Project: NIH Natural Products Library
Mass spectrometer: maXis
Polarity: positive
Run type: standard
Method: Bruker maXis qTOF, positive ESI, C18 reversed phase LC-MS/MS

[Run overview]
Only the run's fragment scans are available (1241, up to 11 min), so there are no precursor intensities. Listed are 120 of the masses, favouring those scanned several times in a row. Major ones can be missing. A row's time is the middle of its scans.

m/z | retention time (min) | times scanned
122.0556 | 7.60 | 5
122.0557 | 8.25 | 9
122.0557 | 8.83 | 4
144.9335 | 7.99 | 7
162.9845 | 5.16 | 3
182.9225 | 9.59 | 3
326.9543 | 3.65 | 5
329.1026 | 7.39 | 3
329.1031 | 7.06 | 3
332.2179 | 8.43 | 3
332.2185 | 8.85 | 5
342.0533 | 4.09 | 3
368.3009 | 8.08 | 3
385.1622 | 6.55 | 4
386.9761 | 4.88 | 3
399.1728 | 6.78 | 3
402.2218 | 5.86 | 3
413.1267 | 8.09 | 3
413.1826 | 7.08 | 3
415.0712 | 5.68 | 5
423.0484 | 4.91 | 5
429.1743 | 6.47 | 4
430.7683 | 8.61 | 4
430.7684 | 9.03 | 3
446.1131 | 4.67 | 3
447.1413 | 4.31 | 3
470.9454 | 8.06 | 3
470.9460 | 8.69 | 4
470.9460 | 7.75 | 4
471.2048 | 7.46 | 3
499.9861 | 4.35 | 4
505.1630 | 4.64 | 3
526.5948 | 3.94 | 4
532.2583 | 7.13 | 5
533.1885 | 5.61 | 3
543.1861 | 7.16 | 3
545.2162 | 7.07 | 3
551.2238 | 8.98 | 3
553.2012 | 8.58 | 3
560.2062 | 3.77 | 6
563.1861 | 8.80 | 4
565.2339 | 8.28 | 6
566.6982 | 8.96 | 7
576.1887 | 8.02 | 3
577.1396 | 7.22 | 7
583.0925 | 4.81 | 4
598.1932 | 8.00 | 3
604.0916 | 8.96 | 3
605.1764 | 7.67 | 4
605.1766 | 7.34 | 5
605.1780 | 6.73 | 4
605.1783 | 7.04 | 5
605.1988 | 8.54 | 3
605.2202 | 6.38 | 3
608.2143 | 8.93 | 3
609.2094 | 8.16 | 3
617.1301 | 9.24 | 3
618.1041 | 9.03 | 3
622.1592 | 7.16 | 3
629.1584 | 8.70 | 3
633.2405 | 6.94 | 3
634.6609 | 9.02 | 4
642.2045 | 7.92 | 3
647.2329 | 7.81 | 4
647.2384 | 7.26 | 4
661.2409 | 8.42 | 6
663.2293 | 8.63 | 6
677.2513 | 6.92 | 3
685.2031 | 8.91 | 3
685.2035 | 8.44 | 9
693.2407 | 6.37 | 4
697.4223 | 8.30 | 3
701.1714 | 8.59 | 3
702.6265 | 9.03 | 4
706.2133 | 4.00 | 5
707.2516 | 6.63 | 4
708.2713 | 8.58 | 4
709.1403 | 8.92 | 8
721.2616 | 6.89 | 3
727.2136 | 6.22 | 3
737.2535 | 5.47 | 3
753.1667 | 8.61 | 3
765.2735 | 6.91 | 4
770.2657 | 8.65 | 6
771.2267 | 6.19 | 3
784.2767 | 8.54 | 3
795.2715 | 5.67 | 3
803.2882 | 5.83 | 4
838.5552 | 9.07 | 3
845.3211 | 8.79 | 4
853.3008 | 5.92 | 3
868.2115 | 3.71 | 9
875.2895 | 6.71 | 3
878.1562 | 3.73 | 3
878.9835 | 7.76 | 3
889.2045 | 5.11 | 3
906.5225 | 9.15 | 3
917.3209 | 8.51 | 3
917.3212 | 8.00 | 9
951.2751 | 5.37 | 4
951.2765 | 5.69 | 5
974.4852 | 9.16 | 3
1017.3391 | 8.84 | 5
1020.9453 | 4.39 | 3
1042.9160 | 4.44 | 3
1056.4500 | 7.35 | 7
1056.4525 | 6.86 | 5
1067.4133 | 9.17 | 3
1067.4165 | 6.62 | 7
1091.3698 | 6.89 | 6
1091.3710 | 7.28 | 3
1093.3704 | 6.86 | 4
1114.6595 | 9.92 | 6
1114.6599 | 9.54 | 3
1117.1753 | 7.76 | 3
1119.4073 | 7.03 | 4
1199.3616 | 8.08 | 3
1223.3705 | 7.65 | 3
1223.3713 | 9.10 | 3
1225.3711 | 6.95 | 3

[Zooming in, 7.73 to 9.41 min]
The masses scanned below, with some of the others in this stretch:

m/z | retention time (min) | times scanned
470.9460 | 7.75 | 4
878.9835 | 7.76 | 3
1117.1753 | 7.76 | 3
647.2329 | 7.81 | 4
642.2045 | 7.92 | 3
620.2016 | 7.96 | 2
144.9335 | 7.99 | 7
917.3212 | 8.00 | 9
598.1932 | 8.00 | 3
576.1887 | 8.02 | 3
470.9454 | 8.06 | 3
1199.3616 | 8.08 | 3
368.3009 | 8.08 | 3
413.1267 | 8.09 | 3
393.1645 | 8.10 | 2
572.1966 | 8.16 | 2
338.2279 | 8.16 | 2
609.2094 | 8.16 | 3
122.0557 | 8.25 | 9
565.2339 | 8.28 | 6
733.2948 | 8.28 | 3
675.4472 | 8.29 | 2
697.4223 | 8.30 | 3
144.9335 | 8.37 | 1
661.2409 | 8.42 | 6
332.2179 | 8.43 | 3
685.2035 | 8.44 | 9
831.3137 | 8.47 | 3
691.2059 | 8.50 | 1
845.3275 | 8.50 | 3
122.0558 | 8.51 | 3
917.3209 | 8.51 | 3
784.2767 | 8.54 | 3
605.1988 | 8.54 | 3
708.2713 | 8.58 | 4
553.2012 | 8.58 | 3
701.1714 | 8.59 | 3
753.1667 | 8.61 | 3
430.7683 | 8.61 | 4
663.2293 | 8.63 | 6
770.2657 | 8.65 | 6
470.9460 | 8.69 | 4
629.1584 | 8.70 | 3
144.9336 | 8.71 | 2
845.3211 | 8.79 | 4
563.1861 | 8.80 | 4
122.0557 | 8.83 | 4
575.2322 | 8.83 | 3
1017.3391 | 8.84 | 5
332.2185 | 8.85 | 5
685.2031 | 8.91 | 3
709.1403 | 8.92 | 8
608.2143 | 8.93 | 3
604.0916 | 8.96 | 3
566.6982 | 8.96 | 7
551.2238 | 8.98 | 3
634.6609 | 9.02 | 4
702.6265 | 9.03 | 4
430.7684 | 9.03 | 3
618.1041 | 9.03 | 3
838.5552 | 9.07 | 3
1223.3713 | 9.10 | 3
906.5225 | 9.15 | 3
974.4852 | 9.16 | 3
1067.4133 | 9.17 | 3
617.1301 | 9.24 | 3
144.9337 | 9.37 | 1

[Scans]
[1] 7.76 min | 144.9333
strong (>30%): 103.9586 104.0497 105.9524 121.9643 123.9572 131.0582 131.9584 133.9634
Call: Likely inorganic or metal-containing ion.

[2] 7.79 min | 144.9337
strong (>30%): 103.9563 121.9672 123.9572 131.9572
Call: Likely inorganic or metal-containing ion.

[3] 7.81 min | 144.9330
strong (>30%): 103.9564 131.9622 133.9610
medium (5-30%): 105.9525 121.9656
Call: Likely inorganic or metal-containing ion.

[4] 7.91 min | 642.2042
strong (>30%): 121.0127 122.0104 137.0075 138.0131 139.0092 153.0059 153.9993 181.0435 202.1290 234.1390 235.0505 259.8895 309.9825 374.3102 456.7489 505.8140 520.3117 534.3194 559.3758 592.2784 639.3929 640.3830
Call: Best ion formula, uncertain: C28H36NO16+. A better scan would help confirm this.

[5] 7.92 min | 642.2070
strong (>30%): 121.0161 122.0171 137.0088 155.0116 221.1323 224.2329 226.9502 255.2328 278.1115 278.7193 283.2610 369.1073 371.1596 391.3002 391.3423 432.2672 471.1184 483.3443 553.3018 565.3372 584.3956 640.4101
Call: Best ion formula, uncertain: C28H36NO16+. A better scan would help confirm this.

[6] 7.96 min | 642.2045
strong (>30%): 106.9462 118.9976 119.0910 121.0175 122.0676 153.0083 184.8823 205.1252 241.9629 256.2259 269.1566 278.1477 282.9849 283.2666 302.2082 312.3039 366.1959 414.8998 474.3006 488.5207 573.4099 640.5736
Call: Best ion formula, uncertain: C28H36NO16+. A better scan would help confirm this.

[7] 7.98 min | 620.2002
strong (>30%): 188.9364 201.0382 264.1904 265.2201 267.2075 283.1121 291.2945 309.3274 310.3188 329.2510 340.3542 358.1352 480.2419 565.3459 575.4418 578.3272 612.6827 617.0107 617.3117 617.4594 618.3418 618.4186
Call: Best ion formula, uncertain: C27H35NNaO14+. Another ion of the same compound would help confirm this.

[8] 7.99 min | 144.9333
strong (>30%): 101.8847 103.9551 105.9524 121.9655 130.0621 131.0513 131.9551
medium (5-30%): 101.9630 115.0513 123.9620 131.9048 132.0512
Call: Likely inorganic or metal-containing ion. A better scan would help confirm this.

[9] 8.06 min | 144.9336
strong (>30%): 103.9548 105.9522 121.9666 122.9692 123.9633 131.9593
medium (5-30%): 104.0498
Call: Likely inorganic or metal-containing ion.

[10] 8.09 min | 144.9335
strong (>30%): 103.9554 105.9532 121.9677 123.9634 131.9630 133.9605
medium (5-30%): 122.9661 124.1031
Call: Likely inorganic or metal-containing ion.

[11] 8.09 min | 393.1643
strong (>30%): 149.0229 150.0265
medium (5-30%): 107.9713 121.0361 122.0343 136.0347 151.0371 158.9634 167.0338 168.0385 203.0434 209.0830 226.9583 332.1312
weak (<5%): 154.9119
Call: Best ion formula, uncertain: C19H25N2O7+. A better scan would help confirm this.
Candidates for C19H24N2O7 [M+H]+, with the chance of each: O=C(OCCN1CCOCC1)C1CC(O)CN1C(=O)c1ccc2c(c1)OCO2 29%; not listed 71%
Peak formulas, by exact mass: 209.0830 = C11H13O4+; 167.0338 = C8H7O4+; 151.0371 = C3H7N2O5+; 149.0229 = C8H5O3+

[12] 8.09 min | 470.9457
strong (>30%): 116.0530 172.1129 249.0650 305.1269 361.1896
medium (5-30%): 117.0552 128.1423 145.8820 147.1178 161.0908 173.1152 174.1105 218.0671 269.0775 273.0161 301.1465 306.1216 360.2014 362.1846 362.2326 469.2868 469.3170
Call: Small ions: 161.0908 C6H13N2O3+, 128.1423 C8H18N+. No formula scored well. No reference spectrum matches.

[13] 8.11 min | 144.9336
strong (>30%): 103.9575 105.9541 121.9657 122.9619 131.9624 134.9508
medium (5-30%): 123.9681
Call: Likely inorganic or metal-containing ion.

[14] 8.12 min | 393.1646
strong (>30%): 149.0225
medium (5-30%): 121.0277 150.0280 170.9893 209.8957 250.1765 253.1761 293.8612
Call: Likely formula C19H24N2O7 ([M+H]+, ion C19H25N2O7+).
Candidates for C19H24N2O7 [M+H]+, with the chance of each: O=C(OCCN1CCOCC1)C1CC(O)CN1C(=O)c1ccc2c(c1)OCO2 46%; not listed 54%
Peak formulas, by exact mass: 149.0225 = C8H5O3+; 121.0277 = C7H5O2+

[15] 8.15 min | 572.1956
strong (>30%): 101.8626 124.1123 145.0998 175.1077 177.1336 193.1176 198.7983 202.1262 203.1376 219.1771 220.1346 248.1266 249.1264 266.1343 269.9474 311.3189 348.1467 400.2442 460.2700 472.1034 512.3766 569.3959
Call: Best ion formula, uncertain: C25H34NO14+. A better scan would help confirm this.

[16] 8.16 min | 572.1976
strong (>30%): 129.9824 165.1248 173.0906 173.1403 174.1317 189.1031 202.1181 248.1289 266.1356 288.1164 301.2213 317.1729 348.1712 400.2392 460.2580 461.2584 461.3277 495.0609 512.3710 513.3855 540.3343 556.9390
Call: Best ion formula, uncertain: C25H34NO14+. A better scan would help confirm this. Much of the strong signal is not assigned to this ion.

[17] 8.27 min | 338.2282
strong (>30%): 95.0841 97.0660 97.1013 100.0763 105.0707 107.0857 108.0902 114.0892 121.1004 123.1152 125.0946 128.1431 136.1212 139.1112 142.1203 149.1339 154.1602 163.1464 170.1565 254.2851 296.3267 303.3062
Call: Best ion formula, uncertain: C17H33NNaO4+.
Peak formulas, by exact mass: 154.1602 = C10H20N+; 149.1339 = C11H17+; 128.1431 = C8H18N+; 107.0857 = C8H11+; 105.0707 = C8H9+; 100.0763 = C5H10NO+; 97.1013 = C7H13+; 97.0660 = C6H9O+

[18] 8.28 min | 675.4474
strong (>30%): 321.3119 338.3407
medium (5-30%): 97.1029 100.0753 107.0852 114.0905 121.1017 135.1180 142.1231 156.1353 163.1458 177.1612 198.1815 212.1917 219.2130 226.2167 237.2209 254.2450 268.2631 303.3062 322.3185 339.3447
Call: Small ions: 135.1180 C10H15+, 97.1029 C7H13+. No formula scored well. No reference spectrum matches.

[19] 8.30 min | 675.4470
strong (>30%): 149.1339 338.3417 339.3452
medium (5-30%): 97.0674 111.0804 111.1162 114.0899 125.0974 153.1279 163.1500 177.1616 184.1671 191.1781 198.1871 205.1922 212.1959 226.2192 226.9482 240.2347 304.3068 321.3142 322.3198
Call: Small ions: 163.1500 C12H19+, 149.1339 C11H17+, 111.1162 C8H15+. No formula scored well. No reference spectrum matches.

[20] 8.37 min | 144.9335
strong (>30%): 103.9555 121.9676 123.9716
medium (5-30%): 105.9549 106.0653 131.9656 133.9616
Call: Likely inorganic or metal-containing ion.

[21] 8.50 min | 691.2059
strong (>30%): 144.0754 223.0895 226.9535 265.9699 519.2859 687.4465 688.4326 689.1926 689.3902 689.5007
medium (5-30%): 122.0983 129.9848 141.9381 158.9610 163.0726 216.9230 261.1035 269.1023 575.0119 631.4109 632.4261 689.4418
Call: Small ions: 144.0754 C5H10N3O2+, 122.0983 C8H12N+. No formula scored well. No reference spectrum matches.

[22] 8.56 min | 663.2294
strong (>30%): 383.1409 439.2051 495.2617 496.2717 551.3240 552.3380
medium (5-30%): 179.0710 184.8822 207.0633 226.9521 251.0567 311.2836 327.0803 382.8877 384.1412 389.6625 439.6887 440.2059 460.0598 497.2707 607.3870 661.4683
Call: No formula scored well. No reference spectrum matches.

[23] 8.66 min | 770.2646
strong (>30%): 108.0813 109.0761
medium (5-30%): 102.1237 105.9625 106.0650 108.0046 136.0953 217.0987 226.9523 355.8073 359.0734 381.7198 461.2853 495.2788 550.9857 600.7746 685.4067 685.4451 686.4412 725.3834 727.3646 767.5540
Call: Small ions: 136.0953 C5H14NO3+. No formula scored well. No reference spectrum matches.

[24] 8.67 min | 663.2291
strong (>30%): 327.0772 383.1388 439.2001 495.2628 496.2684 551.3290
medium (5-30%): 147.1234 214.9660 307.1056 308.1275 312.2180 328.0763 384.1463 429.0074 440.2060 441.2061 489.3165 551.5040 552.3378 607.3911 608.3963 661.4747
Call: No formula scored well. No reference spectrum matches.

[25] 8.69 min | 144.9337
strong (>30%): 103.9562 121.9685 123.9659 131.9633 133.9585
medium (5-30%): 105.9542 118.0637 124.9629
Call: Likely inorganic or metal-containing ion.

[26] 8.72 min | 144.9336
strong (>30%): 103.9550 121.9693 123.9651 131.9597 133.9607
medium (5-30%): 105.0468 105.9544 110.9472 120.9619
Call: Likely inorganic or metal-containing ion.

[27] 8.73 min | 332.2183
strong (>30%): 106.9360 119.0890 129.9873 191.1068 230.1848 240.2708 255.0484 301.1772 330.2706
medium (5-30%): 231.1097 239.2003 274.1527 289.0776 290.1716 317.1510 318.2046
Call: Neutral losses: CH5N to 301.1772, C3H6 to 290.1716. No formula scored well. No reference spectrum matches.

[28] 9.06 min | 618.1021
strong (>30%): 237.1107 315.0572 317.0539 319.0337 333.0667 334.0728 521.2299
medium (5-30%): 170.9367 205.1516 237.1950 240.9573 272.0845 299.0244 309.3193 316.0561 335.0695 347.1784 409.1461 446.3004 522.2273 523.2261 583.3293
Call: Best ion formula, uncertain: C29H27Cl3N3O6+. A better scan would help confirm this.
Candidates for C29H26Cl3N3O6 [M+H]+, with the chance of each: CC(C)(O)c1onc(-c2c(Cl)cccc2Cl)c1COc1ccc(C2(O)CCN(c3ccc(C(=O)O)cn3)C2)c(Cl)c1 11%; CC(C)(O)c1onc(-c2cccc(Cl)c2Cl)c1COc1ccc(C2(O)CCN(c3ccc(C(=O)O)cn3)C2)c(Cl)c1 9%; not listed 80%
Peak formulas, by exact mass: 240.9573 = C9H3Cl2N2O2+; 170.9367 = C2HCl2N2O3+

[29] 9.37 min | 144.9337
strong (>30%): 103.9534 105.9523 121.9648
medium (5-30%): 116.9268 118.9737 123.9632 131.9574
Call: Likely inorganic or metal-containing ion.

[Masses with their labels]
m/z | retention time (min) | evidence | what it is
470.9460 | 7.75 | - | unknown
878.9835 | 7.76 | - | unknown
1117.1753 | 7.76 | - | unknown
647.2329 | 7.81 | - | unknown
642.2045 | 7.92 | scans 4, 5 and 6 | tentatively C28H36NO16+
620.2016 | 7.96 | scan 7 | tentatively C27H35NNaO14+
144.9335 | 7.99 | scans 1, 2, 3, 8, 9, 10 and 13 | probably an inorganic or metal-containing ion
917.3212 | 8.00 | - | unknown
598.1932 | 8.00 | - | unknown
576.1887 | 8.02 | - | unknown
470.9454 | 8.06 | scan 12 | unknown
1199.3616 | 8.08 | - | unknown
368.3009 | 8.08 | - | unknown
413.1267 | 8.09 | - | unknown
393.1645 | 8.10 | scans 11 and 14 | probably C19H24N2O7 [M+H]+
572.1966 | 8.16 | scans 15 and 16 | tentatively C25H34NO14+
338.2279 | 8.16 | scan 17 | tentatively C17H33NNaO4+
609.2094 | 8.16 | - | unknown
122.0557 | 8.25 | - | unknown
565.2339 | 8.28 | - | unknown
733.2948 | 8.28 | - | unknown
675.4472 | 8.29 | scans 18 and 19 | unknown
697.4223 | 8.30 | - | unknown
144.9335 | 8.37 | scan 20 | probably an inorganic or metal-containing ion
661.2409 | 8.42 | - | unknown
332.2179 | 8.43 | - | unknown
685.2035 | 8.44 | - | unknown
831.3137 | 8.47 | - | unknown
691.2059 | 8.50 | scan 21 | unknown
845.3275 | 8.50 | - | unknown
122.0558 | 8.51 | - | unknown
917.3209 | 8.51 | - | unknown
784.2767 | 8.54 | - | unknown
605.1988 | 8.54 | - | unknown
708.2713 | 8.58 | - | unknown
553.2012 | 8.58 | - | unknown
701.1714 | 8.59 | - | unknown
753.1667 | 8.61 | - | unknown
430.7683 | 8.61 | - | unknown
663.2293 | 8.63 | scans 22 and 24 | unknown
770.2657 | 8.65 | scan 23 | unknown
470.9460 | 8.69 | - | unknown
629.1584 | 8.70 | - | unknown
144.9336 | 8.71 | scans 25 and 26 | probably an inorganic or metal-containing ion
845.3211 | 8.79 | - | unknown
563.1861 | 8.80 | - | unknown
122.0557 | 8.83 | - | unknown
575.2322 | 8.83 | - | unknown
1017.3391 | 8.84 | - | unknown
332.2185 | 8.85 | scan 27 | unknown
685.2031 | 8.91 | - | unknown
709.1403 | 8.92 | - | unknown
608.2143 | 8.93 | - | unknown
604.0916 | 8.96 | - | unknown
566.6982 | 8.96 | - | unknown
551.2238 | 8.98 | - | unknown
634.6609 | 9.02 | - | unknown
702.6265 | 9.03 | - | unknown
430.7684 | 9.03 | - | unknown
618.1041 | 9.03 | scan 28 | tentatively C29H27Cl3N3O6+
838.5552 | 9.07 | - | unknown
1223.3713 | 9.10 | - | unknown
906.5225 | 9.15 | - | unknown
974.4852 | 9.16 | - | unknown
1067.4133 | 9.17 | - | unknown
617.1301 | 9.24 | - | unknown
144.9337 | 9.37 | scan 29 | probably an inorganic or metal-containing ion